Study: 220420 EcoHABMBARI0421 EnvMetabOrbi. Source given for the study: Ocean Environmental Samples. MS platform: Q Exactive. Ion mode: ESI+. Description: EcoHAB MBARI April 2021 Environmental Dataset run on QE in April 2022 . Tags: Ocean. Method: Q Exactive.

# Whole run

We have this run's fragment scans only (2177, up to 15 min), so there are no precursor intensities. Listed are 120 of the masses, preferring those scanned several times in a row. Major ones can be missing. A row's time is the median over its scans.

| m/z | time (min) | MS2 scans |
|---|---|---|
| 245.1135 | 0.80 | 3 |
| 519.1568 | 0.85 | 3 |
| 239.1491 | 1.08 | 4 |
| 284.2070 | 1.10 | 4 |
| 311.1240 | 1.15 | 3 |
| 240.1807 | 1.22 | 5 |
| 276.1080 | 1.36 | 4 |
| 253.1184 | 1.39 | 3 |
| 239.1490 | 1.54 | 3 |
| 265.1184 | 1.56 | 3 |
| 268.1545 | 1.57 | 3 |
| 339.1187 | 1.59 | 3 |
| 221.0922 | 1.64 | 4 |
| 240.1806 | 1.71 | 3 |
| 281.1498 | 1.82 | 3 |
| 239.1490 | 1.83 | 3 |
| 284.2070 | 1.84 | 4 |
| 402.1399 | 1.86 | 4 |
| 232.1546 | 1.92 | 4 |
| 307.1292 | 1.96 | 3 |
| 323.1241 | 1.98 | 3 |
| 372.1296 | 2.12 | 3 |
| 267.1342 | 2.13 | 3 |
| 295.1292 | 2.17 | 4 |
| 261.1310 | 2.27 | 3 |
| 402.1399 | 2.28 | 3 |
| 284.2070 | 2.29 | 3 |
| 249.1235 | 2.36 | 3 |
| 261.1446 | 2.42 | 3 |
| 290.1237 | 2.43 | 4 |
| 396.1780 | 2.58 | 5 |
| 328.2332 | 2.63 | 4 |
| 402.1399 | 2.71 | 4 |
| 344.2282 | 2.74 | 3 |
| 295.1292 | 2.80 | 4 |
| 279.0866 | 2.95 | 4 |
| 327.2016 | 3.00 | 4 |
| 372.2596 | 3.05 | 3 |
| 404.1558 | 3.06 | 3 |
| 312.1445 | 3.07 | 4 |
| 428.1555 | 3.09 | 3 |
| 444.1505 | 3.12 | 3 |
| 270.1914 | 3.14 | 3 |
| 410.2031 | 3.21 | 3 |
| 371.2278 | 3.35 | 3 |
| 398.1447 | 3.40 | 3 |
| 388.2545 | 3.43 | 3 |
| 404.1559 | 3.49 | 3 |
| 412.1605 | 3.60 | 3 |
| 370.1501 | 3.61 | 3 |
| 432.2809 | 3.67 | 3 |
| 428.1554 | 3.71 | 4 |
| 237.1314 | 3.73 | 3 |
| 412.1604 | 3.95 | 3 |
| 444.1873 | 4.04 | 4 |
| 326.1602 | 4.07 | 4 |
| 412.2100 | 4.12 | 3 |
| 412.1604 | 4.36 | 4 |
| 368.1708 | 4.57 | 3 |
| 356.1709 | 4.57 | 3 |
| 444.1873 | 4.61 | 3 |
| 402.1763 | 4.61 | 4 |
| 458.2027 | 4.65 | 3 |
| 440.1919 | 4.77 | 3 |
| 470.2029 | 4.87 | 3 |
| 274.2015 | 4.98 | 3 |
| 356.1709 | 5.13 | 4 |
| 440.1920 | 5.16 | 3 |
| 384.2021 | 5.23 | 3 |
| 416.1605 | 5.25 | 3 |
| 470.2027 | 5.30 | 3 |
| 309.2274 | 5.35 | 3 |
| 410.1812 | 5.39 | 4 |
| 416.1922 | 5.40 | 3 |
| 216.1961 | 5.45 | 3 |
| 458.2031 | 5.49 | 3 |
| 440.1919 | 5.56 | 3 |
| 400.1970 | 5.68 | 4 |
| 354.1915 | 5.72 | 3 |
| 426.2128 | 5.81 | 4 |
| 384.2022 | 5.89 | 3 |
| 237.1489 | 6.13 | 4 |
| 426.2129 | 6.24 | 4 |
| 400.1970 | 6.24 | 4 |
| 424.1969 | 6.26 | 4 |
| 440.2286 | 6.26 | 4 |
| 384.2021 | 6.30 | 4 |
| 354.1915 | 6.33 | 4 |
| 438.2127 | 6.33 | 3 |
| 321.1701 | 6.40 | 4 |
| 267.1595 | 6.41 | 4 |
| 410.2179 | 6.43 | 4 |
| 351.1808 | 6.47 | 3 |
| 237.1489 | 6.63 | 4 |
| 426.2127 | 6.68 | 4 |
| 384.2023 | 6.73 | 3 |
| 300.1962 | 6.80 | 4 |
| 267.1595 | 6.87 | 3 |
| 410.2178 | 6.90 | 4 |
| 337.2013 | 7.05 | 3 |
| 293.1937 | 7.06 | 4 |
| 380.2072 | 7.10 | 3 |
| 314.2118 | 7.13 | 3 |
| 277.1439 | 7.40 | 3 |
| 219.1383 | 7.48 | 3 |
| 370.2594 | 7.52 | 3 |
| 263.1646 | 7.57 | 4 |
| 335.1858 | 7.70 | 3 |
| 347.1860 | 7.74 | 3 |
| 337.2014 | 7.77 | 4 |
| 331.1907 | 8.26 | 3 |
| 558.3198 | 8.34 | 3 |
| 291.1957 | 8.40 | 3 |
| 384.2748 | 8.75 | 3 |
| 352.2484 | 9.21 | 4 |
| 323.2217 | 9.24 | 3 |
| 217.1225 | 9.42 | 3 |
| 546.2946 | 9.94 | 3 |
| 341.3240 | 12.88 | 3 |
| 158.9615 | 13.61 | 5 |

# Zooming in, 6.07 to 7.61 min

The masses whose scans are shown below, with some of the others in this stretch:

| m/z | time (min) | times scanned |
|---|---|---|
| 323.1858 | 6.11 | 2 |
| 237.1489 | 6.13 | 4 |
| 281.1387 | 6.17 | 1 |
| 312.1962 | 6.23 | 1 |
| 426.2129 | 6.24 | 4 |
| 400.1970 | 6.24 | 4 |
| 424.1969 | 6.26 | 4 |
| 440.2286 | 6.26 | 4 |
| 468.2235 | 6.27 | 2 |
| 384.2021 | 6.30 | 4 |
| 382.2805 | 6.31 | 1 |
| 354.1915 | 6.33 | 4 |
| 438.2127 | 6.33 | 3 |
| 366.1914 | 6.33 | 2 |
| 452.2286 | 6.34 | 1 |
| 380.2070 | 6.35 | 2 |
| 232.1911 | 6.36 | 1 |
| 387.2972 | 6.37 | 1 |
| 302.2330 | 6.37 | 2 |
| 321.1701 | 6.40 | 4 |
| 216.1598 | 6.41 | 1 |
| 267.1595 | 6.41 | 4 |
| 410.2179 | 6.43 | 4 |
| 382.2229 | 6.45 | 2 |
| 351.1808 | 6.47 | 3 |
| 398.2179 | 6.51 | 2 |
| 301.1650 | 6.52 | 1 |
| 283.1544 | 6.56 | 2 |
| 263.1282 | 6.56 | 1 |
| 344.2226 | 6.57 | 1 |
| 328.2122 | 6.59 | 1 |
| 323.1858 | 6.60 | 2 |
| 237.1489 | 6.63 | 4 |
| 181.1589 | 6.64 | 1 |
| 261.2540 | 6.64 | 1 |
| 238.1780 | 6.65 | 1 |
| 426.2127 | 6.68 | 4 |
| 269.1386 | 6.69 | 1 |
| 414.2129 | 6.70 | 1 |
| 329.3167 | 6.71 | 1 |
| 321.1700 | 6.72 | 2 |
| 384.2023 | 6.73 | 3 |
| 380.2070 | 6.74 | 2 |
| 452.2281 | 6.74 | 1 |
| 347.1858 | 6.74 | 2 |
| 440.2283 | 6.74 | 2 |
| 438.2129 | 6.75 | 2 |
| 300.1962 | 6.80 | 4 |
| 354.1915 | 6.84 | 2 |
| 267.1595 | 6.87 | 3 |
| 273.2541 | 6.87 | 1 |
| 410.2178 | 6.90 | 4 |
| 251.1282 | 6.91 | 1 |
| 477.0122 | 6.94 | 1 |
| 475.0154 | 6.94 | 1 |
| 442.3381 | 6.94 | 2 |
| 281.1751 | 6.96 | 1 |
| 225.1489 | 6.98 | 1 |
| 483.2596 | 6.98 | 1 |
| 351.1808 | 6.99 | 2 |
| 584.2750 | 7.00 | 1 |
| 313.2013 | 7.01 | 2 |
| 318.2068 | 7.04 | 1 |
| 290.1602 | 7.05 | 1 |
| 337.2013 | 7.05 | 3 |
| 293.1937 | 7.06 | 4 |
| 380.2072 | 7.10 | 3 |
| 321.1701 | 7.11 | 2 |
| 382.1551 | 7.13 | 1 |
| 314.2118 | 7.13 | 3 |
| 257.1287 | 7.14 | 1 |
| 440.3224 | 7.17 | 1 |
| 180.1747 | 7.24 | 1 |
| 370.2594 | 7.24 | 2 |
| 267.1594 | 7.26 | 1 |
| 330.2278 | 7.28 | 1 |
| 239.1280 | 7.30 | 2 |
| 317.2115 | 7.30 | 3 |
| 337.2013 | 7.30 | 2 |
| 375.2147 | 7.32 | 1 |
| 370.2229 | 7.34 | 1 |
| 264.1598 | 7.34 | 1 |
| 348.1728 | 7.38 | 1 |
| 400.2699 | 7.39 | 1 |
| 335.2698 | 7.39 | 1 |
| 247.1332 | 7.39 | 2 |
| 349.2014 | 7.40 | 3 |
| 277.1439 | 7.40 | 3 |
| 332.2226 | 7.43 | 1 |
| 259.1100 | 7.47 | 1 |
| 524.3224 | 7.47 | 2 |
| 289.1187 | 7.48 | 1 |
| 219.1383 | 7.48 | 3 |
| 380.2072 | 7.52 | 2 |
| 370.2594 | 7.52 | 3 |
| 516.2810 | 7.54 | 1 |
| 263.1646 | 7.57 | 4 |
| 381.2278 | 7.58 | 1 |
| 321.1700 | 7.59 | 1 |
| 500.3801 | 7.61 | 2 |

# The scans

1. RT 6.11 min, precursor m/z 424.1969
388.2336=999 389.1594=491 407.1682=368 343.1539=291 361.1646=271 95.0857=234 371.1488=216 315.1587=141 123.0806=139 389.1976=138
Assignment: Ion C21H30NO8+, likely [M+NH4]+ of C21H26O8; structure open. Confidence 0.96.
Annotated peaks: 95.0857 C7H11+; 123.0806 C8H11O+; 315.1587 C19H23O4+; 343.1539 C20H23O5+; 361.1646 C20H25O6+ (CH5NO2 lost); 371.1488 C21H23O6+ (2 H2O + NH3 lost); 389.1594 C21H25O7+ (H2O + NH3 lost)

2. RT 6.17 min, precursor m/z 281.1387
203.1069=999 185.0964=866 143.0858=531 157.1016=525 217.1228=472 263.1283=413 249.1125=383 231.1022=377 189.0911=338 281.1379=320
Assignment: Ion C15H21O5+, likely [M+H]+ of C15H20O5; structure open. Confidence 0.84.
Annotated peaks: 143.0858 C11H11+; 157.1016 C12H13+; 185.0964 C13H13O+; 189.0911 C12H13O2+ (C3H8O3 lost); 203.1069 C13H15O2+ (C2H6O3 lost); 217.1228 C14H17O2+ (CH2O2 + H2O lost); 231.1022 C14H15O3+; 249.1125 C14H17O4+ (CH4O lost); 263.1283 C15H19O4+ (H2O lost); 281.1379 precursor

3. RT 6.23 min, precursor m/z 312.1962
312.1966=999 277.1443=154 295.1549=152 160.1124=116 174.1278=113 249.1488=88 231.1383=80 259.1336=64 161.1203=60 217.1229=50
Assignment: By mass alone: 174.1278 C12H16N+, 160.1124 C11H14N+.

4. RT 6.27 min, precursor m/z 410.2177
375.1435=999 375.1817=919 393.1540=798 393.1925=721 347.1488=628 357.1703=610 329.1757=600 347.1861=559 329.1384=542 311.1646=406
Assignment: Ion C21H32NO7+, likely [M+NH4]+ of C21H28O7; structure open. Confidence 0.96.
Annotated peaks: 311.1646 C20H23O3+; 329.1384 C19H21O5+; 329.1757 C20H25O4+; 347.1488 C19H23O6+; 347.1861 C20H27O5+ (CH5NO2 lost); 357.1703 C21H25O5+ (2 H2O + NH3 lost); 375.1817 C21H27O6+ (H2O + NH3 lost); 393.1925 C21H29O7+ (NH3 lost)

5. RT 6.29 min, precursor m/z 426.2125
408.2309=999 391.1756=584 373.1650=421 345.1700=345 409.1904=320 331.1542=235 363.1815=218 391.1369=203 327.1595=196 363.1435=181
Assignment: Ion C21H32NO8+, likely [M+NH4]+ of C21H28O8; structure open. Confidence 0.97.
Annotated peaks: 327.1595 C20H23O4+; 331.1542 C19H23O5+; 345.1700 C20H25O5+; 363.1435 C19H23O7+; 363.1815 C20H27O6+ (CH5NO2 lost); 373.1650 C21H25O6+ (2 H2O + NH3 lost); 391.1756 C21H27O7+ (H2O + NH3 lost)

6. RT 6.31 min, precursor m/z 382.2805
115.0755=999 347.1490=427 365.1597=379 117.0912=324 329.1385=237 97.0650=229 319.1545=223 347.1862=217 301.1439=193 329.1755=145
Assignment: Ion C18H40NO7+, likely [M+NH4]+ of C18H36O7; structure open. Some main peaks are unassigned, so the spectrum may be mixed.

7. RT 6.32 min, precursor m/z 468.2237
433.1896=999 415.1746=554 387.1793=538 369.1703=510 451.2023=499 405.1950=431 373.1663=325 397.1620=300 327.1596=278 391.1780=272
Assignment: Ion C23H34NO9+, likely [M+NH4]+ of C23H30O9; structure open. Confidence 0.91.
Annotated peaks: 327.1596 C20H23O4+; 369.1703 C22H25O5+; 415.1746 C23H27O7+ (2 H2O + NH3 lost)

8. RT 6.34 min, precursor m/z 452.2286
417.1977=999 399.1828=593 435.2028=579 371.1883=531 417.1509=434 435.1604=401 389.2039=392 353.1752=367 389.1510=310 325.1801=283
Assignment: Composition C23H34NO8+; not identified further. Confidence 0.99.
Annotated peaks: 325.1801 C21H25O3+; 353.1752 C22H25O4+; 389.2039 C18H31NO8+•; 435.2028 C23H31O8+ (NH3 lost)

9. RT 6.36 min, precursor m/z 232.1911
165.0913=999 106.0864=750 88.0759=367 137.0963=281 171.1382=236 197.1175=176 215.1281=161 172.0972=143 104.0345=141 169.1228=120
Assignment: Tentative composition C12H26NO3+. Confidence 0.84.
Annotated peaks: 137.0963 C9H13O+; 169.1228 C10H17O2+; 171.1382 C10H19O2+ (C2H7NO lost)

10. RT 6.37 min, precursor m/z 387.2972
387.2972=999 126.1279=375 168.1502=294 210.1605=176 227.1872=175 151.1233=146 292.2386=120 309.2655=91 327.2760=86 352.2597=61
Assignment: Formula C19H38N4O4 ([M+H]+), rings plus double bonds: 3. No structure assigned.
Annotated peaks: 126.1279 C8H16N+; 151.1233 C9H15N2+; 168.1502 C9H18N3+; 210.1605 C11H20N3O+; 227.1872 C11H23N4O+; 292.2386 C17H30N3O+; 309.2655 C17H33N4O+ (C2H6O3 lost); 327.2760 C17H35N4O2+ (C2H4O2 lost); 352.2597 C19H34N3O3+ (H2O + NH3 lost); 387.2972 precursor

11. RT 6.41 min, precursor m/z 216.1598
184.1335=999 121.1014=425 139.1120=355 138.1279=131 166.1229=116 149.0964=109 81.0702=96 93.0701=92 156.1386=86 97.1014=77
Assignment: Ion C11H22NO3+, likely [M+H]+ of C11H21NO3; structure open. Confidence 1.00. Likely class: Fatty Acyls.
Annotated peaks: 81.0702 C6H9+; 93.0701 C7H9+; 97.1014 C7H13+; 121.1014 C9H13+; 138.1279 C9H16N+ (C2H6O3 lost); 139.1120 C9H15O+ (C2H7NO2 lost); 149.0964 C10H13O+; 156.1386 C9H18NO+ (C2H4O2 lost); 166.1229 C10H16NO+; 184.1335 C10H18NO2+ (CH4O lost)

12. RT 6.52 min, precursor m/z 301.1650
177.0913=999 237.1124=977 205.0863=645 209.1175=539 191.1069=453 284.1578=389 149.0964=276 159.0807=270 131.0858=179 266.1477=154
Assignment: Ion C15H25O6+, likely [M+H]+ of C15H24O6; structure open. Confidence 0.95.
Annotated peaks: 131.0858 C10H11+; 149.0964 C10H13O+; 159.0807 C11H11O+; 191.1069 C12H15O2+; 205.0863 C12H13O3+; 209.1175 C12H17O3+ (C3H8O3 lost); 237.1124 C13H17O4+

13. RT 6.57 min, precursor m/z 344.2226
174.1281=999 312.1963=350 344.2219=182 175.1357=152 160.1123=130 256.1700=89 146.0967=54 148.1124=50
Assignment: Tentative composition C21H30NO3+. Confidence 0.77.
Annotated peaks: 146.0967 C10H12N+; 148.1124 C10H14N+; 160.1123 C11H14N+; 174.1281 C12H16N+; 175.1357 C12H17N+•; 256.1700 C17H22NO+ (C4H8O2 lost); 312.1963 C20H26NO2+ (CH4O lost); 344.2219 precursor

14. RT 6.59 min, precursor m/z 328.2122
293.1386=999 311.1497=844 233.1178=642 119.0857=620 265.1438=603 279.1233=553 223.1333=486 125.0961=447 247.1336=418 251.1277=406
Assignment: Ion C17H30NO5+, likely [M+NH4]+ of C17H26O5; structure open. Confidence 0.87.
Annotated peaks: 119.0857 C9H11+; 125.0961 C8H13O+; 223.1333 C13H19O3+; 233.1178 C14H17O3+; 247.1336 C15H19O3+; 251.1277 C14H19O4+; 265.1438 C15H21O4+

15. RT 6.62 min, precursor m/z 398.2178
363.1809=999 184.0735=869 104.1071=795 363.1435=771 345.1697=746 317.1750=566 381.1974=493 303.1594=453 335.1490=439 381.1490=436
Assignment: Neutral losses: H2O + NH3 to 363.1809. By mass alone: 104.1071 C5H14NO+. Commonly read as 104.1071 (choline), though other structures fit. Formula candidates: C20H32NO7+, score 0.42.

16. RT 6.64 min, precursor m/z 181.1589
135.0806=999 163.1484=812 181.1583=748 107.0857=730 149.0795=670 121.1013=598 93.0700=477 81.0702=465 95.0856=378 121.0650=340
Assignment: Composition C12H21O+; not identified further. Confidence 1.00.
Annotated peaks: 81.0702 C6H9+; 93.0700 C7H9+ (C5H12O lost); 95.0856 C7H11+ (C5H10O lost); 107.0857 C8H11+ (C4H10O lost); 121.1013 C9H13+ (C3H8O lost); 163.1484 C12H19+ (H2O lost); 181.1583 precursor

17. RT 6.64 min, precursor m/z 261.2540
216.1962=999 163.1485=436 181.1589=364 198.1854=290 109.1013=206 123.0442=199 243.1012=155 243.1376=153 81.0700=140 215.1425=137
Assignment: Neutral losses: C2H7N to 216.1962. Formula candidates: C14H33N2O2+, score 0.12.

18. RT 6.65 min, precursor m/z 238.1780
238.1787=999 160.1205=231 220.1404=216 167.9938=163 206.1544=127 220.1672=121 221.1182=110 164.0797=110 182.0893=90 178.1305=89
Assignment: Composition C12H25NNaO2+; not identified further. This ion alone may not settle the call.

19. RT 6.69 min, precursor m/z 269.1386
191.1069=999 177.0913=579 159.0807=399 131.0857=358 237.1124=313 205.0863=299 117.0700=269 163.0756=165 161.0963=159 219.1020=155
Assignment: Ion C14H21O5+, likely [M+H]+ of C14H20O5; structure open. Confidence 0.96.
Annotated peaks: 117.0700 C9H9+; 131.0857 C10H11+; 159.0807 C11H11O+; 161.0963 C11H13O+; 163.0756 C10H11O2+; 177.0913 C11H13O2+ (C3H8O3 lost); 191.1069 C12H15O2+ (C2H6O3 lost); 205.0863 C12H13O3+; 219.1020 C13H15O3+; 237.1124 C13H17O4+ (CH4O lost)

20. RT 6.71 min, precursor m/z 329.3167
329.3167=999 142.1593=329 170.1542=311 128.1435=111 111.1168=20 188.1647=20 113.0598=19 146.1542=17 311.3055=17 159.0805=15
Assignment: Ion C19H41N2O2+, likely [M+H]+ of C19H40N2O2; structure open. Confidence 0.95.
Annotated peaks: 111.1168 C8H15+; 113.0598 C6H9O2+; 128.1435 C8H18N+; 142.1593 C9H20N+; 146.1542 C8H20NO+; 170.1542 C10H20NO+; 188.1647 C10H22NO2+; 311.3055 C19H39N2O+ (H2O lost); 329.3167 precursor

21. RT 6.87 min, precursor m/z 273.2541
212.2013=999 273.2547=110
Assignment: Composition C15H33N2O2+; not identified further. Confidence 0.99.
Annotated peaks: 212.2013 C13H26NO+ (C2H7NO lost); 273.2547 precursor

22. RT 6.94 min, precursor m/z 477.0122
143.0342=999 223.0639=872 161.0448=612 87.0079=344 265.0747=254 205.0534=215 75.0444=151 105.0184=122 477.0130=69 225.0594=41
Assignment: By mass alone: 161.0448 C6H9O5+, 143.0342 C6H7O4+, 105.0184 C3H5O4+, 87.0079 C3H3O3+, 75.0444 C3H7O2+. Formula candidates: C12H17N2O14S2+, score 0.10.

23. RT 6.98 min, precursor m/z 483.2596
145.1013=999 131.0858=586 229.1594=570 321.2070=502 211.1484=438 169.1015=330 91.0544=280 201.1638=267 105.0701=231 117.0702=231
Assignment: Composition C25H39O9+; not identified further. Confidence 0.98.
Annotated peaks: 91.0544 C7H7+; 105.0701 C8H9+; 117.0702 C9H9+; 131.0858 C10H11+; 145.1013 C11H13+; 169.1015 C13H13+; 201.1638 C15H21+; 211.1484 C16H19+; 229.1594 C16H21O+; 321.2070 C19H29O4+

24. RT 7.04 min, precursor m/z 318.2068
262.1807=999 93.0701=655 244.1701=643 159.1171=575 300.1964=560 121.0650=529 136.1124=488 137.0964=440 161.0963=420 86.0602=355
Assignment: Composition C19H28NO3+; not identified further. Confidence 0.99.
Annotated peaks: 86.0602 C4H8NO+; 93.0701 C7H9+; 121.0650 C8H9O+; 136.1124 C9H14N+; 137.0964 C9H13O+; 159.1171 C12H15+; 161.0963 C11H13O+; 244.1701 C16H22NO+ (C3H6O2 lost); 262.1807 C16H24NO2+ (C3H4O lost); 300.1964 C19H26NO2+ (H2O lost)

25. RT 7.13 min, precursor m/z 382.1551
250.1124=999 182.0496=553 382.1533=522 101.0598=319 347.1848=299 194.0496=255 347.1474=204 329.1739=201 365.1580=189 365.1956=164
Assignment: [M+H]+ of C16H23N5O4S; best candidate, uncertain: CSc1nc(NCC=C(C)C)c2ncn(C3OC(CO)C(O)C3O)c2n1. Confidence 0.67. Likely class: Purine nucleosides.
Annotated peaks: 101.0598 C5H9O2+; 182.0496 C6H8N5S+; 194.0496 C7H8N5S+; 250.1124 C11H16N5S+; 382.1533 precursor
Candidates for C16H23N5O4S [M+H]+, with the chance of each: CSc1nc(NCC=C(C)C)c2ncn(C3OC(CO)C(O)C3O)c2n1: 0.67; something else: 0.33

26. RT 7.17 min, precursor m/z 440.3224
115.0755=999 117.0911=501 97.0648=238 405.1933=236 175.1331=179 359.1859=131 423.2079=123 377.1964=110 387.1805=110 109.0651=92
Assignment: Ion C21H46NO8+, likely [M+NH4]+ of C21H42O8; structure open. Confidence 0.93. Likely class: Organooxygen compounds.
Annotated peaks: 97.0648 C6H9O+; 109.0651 C7H9O+; 115.0755 C6H11O2+; 117.0911 C6H13O2+; 175.1331 C9H19O3+

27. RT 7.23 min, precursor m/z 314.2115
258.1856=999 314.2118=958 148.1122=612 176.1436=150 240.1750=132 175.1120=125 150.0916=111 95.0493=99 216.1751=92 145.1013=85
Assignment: Composition C20H28NO2+; not identified further. Confidence 0.90.
Annotated peaks: 95.0493 C6H7O+; 145.1013 C11H13+; 148.1122 C10H14N+; 150.0916 C9H12NO+; 175.1120 C12H15O+; 176.1436 C12H18N+; 216.1751 C15H22N+ (C5H6O2 lost); 240.1750 C17H22N+ (C3H6O2 lost); 258.1856 C17H24NO+ (C3H4O lost); 314.2118 precursor

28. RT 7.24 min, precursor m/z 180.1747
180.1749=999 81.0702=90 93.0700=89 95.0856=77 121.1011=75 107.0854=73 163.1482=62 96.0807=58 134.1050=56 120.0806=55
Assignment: Composition C12H22N+; not identified further. Confidence 1.00.
Annotated peaks: 81.0702 C6H9+ (C6H13N lost); 93.0700 C7H9+ (C5H13N lost); 95.0856 C7H11+ (C5H11N lost); 96.0807 C6H10N+ (C6H12 lost); 107.0854 C8H11+ (C4H11N lost); 121.1011 C9H13+ (C3H9N lost); 163.1482 C12H19+ (NH3 lost); 180.1749 precursor

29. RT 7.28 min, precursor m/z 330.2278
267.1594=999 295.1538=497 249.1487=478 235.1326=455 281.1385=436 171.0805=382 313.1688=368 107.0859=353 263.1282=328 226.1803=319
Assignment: Composition C17H32NO5+; not identified further. Confidence 0.91.
Annotated peaks: 107.0859 C8H11+; 171.0805 C12H11O+; 226.1803 C13H24NO2+; 235.1326 C14H19O3+; 249.1487 C15H21O3+; 267.1594 C15H23O4+

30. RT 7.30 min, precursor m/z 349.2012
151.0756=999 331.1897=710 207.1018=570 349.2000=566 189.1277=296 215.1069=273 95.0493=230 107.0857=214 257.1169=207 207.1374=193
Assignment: Ion C20H29O5+, likely [M+H]+ of C20H28O5; structure open. Confidence 0.80.
Annotated peaks: 95.0493 C6H7O+; 107.0857 C8H11+; 151.0756 C9H11O2+; 189.1277 C13H17O+; 207.1018 C12H15O3+; 207.1374 C13H19O2+; 215.1069 C14H15O2+; 349.2000 precursor

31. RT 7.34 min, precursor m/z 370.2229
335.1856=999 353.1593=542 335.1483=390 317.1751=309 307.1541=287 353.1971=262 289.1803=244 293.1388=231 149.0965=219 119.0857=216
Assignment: Ion C19H32NO6+, likely [M+NH4]+ of C19H28O6; structure open. Confidence 0.91.
Annotated peaks: 119.0857 C9H11+; 149.0965 C10H13O+; 289.1803 C18H25O3+; 293.1388 C16H21O5+; 307.1541 C17H23O5+; 317.1751 C19H25O4+ (2 H2O + NH3 lost); 335.1856 C19H27O5+ (H2O + NH3 lost); 353.1971 C19H29O6+ (NH3 lost)

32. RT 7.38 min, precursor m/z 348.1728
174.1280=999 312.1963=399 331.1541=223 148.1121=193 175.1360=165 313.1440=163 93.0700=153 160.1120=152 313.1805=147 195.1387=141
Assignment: Tentative composition C20H27ClNO2+. Confidence 0.56.
Annotated peaks: 93.0700 C7H9+; 148.1121 C10H14N+; 160.1120 C11H14N+; 174.1280 C12H16N+; 175.1360 C12H17N+•; 195.1387 C12H19O2+; 312.1963 C20H26NO2+ (HCl lost)

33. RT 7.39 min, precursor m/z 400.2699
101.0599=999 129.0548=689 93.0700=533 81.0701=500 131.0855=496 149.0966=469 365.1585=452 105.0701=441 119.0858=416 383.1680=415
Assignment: Ion C21H38NO6+, likely [M+NH4]+ of C21H34O6; structure open. Confidence 0.99.
Annotated peaks: 81.0701 C6H9+; 93.0700 C7H9+; 101.0599 C5H9O2+; 105.0701 C8H9+; 119.0858 C9H11+; 129.0548 C6H9O3+; 131.0855 C10H11+; 149.0966 C10H13O+

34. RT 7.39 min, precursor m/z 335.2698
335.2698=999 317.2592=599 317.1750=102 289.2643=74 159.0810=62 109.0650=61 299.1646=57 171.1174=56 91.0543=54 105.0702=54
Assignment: Composition C20H35N2O2+; not identified further. Confidence 0.97.
Annotated peaks: 91.0543 C7H7+; 105.0702 C8H9+; 109.0650 C7H9O+; 159.0810 C11H11O+; 171.1174 C13H15+; 289.2643 C19H33N2+ (CH2O2 lost); 317.2592 C20H33N2O+ (H2O lost); 335.2698 precursor

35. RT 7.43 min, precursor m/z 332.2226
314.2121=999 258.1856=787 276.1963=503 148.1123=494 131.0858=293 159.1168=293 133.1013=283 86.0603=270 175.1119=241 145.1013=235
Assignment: Composition C20H30NO3+; not identified further. Confidence 0.99.
Annotated peaks: 86.0603 C4H8NO+; 131.0858 C10H11+; 133.1013 C10H13+; 145.1013 C11H13+; 148.1123 C10H14N+; 159.1168 C12H15+; 175.1119 C12H15O+; 258.1856 C17H24NO+ (C3H6O2 lost); 276.1963 C17H26NO2+ (C3H4O lost); 314.2121 C20H28NO2+ (H2O lost)

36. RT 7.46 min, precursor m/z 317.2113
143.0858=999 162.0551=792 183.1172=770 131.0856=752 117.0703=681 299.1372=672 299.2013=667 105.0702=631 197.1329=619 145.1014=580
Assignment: Composition C20H29O3+; not identified further. Confidence 1.00.
Annotated peaks: 105.0702 C8H9+; 117.0703 C9H9+; 131.0856 C10H11+; 143.0858 C11H11+; 145.1014 C11H13+; 183.1172 C14H15+; 197.1329 C15H17+; 299.2013 C20H27O2+ (H2O lost)

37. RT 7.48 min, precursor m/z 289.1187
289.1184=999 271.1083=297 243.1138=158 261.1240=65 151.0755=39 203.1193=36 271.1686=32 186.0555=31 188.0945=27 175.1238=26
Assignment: Ion C15H17N2O4+, likely [M+H]+ of C15H16N2O4; structure open. Confidence 0.96.
Annotated peaks: 151.0755 C9H11O2+; 175.1238 C11H15N2+; 186.0555 C11H8NO2+; 243.1138 C14H15N2O2+ (CH2O2 lost); 261.1240 C14H17N2O3+ (CO lost); 271.1083 C15H15N2O3+ (H2O lost); 289.1184 precursor

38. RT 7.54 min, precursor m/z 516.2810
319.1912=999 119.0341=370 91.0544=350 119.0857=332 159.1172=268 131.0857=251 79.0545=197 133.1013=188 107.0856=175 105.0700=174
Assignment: Ion C25H42NO10+, likely [M+NH4]+ of C25H38O10; structure open. Confidence 0.95.
Annotated peaks: 79.0545 C6H7+; 91.0544 C7H7+; 105.0700 C8H9+; 107.0856 C8H11+; 119.0341 C4H7O4+; 119.0857 C9H11+; 131.0857 C10H11+; 133.1013 C10H13+; 159.1172 C12H15+; 319.1912 C19H27O4+

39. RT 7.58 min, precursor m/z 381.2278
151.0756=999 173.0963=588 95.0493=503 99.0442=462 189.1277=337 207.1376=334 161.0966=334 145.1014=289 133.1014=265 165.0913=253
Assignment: Level 4: C21H33O6+.
Annotated peaks: 95.0493 C6H7O+; 99.0442 C5H7O2+; 133.1014 C10H13+; 145.1014 C11H13+; 151.0756 C9H11O2+; 161.0966 C11H13O+; 165.0913 C10H13O2+; 173.0963 C12H13O+; 189.1277 C13H17O+; 207.1376 C13H19O2+

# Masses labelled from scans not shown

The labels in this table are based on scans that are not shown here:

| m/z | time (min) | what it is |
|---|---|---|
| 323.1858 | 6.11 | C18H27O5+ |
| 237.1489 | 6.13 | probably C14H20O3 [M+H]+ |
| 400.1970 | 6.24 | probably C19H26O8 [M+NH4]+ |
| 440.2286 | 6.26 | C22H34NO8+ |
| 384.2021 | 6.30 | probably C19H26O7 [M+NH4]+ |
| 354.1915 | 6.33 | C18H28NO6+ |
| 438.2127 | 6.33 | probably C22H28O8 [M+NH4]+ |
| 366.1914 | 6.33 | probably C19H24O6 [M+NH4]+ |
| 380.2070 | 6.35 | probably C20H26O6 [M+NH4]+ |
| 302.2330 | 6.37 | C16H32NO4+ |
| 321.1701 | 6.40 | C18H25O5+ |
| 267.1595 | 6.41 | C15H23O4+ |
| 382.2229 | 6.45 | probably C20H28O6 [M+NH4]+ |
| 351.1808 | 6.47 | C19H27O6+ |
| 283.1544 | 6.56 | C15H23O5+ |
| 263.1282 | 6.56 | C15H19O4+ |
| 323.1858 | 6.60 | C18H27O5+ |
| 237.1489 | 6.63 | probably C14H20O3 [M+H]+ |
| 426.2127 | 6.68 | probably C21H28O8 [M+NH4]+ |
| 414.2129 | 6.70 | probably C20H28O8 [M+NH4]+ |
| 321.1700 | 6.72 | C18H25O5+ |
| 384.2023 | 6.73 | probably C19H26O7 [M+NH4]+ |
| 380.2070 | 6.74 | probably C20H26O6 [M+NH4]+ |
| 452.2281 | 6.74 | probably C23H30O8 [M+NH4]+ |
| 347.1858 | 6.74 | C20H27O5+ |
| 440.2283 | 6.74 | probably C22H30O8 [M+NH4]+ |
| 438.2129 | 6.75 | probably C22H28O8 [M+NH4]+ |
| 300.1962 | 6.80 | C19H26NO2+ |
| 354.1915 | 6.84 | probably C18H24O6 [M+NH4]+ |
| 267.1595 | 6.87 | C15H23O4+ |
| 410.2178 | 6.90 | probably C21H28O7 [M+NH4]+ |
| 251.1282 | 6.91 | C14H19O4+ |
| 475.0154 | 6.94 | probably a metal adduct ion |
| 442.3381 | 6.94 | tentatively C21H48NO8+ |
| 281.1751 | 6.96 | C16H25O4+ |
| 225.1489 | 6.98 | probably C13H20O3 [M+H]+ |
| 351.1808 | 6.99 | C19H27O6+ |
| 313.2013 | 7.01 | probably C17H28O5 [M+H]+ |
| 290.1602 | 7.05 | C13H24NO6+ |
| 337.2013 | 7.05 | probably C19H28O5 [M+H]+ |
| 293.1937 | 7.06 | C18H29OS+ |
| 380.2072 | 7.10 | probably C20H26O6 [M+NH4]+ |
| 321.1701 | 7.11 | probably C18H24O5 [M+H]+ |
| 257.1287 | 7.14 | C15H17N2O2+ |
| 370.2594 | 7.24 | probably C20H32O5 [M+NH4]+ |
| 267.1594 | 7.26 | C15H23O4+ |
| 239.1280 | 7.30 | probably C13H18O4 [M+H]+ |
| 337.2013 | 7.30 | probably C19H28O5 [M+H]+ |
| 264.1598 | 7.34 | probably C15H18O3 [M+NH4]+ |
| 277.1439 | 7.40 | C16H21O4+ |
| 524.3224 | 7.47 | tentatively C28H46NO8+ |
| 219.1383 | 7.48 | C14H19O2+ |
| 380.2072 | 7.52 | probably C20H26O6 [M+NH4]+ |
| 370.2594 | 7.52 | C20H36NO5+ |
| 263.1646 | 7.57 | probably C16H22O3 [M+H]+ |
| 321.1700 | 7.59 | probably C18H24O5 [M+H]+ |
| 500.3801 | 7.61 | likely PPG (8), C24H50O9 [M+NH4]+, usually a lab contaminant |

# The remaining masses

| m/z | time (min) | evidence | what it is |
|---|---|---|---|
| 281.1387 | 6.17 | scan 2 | probably C15H20O5 [M+H]+ |
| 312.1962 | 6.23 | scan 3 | unknown |
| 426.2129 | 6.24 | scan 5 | probably C21H28O8 [M+NH4]+ |
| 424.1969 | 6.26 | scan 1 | probably C21H26O8 [M+NH4]+ |
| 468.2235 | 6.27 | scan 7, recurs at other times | probably C23H30O9 [M+NH4]+ (perhaps background, or a peak's tail) |
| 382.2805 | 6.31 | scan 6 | probably C18H36O7 [M+NH4]+ (the spectrum may be mixed) |
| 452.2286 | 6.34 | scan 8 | C23H34NO8+ |
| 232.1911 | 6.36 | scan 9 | tentatively C12H26NO3+ |
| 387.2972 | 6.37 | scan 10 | probably C19H38N4O4 [M+H]+ |
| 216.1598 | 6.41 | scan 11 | probably C11H21NO3 [M+H]+ |
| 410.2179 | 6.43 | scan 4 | probably C21H28O7 [M+NH4]+ |
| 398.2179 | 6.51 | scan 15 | unknown |
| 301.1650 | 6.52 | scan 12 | probably C15H24O6 [M+H]+ |
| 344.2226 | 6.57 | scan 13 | tentatively C21H30NO3+ |
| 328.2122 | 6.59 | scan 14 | probably C17H26O5 [M+NH4]+ |
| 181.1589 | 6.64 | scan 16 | C12H21O+ |
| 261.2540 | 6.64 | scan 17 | unknown |
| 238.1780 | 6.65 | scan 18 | probably C12H25NNaO2+ |
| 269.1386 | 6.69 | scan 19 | probably C14H20O5 [M+H]+ |
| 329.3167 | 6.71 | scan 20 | probably C19H40N2O2 [M+H]+ |
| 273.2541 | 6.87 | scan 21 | C15H33N2O2+ |
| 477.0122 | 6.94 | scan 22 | unknown |
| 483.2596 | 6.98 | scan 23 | C25H39O9+ |
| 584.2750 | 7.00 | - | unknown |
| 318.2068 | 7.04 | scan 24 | C19H28NO3+ |
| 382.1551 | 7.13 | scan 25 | tentatively CSc1nc(NCC=C(C)C)c2ncn(C3OC(CO)C(O)C3O)c2n1, C16H23N5O4S [M+H]+ |
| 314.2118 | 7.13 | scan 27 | C20H28NO2+ |
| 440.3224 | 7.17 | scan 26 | probably C21H42O8 [M+NH4]+ |
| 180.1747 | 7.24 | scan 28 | C12H22N+ |
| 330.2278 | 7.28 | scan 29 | C17H32NO5+ |
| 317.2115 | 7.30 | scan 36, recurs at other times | C20H29O3+ (perhaps background, or a peak's tail) |
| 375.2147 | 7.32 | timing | probably [M+Na]+ of the molecule that gives 370.2594 (C20H32O5) |
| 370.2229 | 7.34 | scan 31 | probably C19H28O6 [M+NH4]+ |
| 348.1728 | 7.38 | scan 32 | tentatively C20H27ClNO2+ |
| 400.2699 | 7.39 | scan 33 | probably C21H34O6 [M+NH4]+ |
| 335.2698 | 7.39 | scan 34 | C20H35N2O2+ |
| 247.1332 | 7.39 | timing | probably [M+H]+ of the molecule that gives 264.1598 (C15H18O3) |
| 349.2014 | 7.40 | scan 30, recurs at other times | probably C20H28O5 [M+H]+ (perhaps background, or a peak's tail) |
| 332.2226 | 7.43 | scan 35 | C20H30NO3+ |
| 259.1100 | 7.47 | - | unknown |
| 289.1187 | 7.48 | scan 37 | probably C15H16N2O4 [M+H]+ |
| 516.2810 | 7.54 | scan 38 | probably C25H38O10 [M+NH4]+ |
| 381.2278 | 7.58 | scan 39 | C21H33O6+ |

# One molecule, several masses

- At 7.24 min, 2 masses probably come from one molecule, C20H32O5: 370.2594 [M+NH4]+ and 375.2147 [M+Na]+.
- At 7.34 min, 2 masses probably come from one molecule, C15H18O3: 264.1598 [M+NH4]+ and 247.1332 [M+H]+.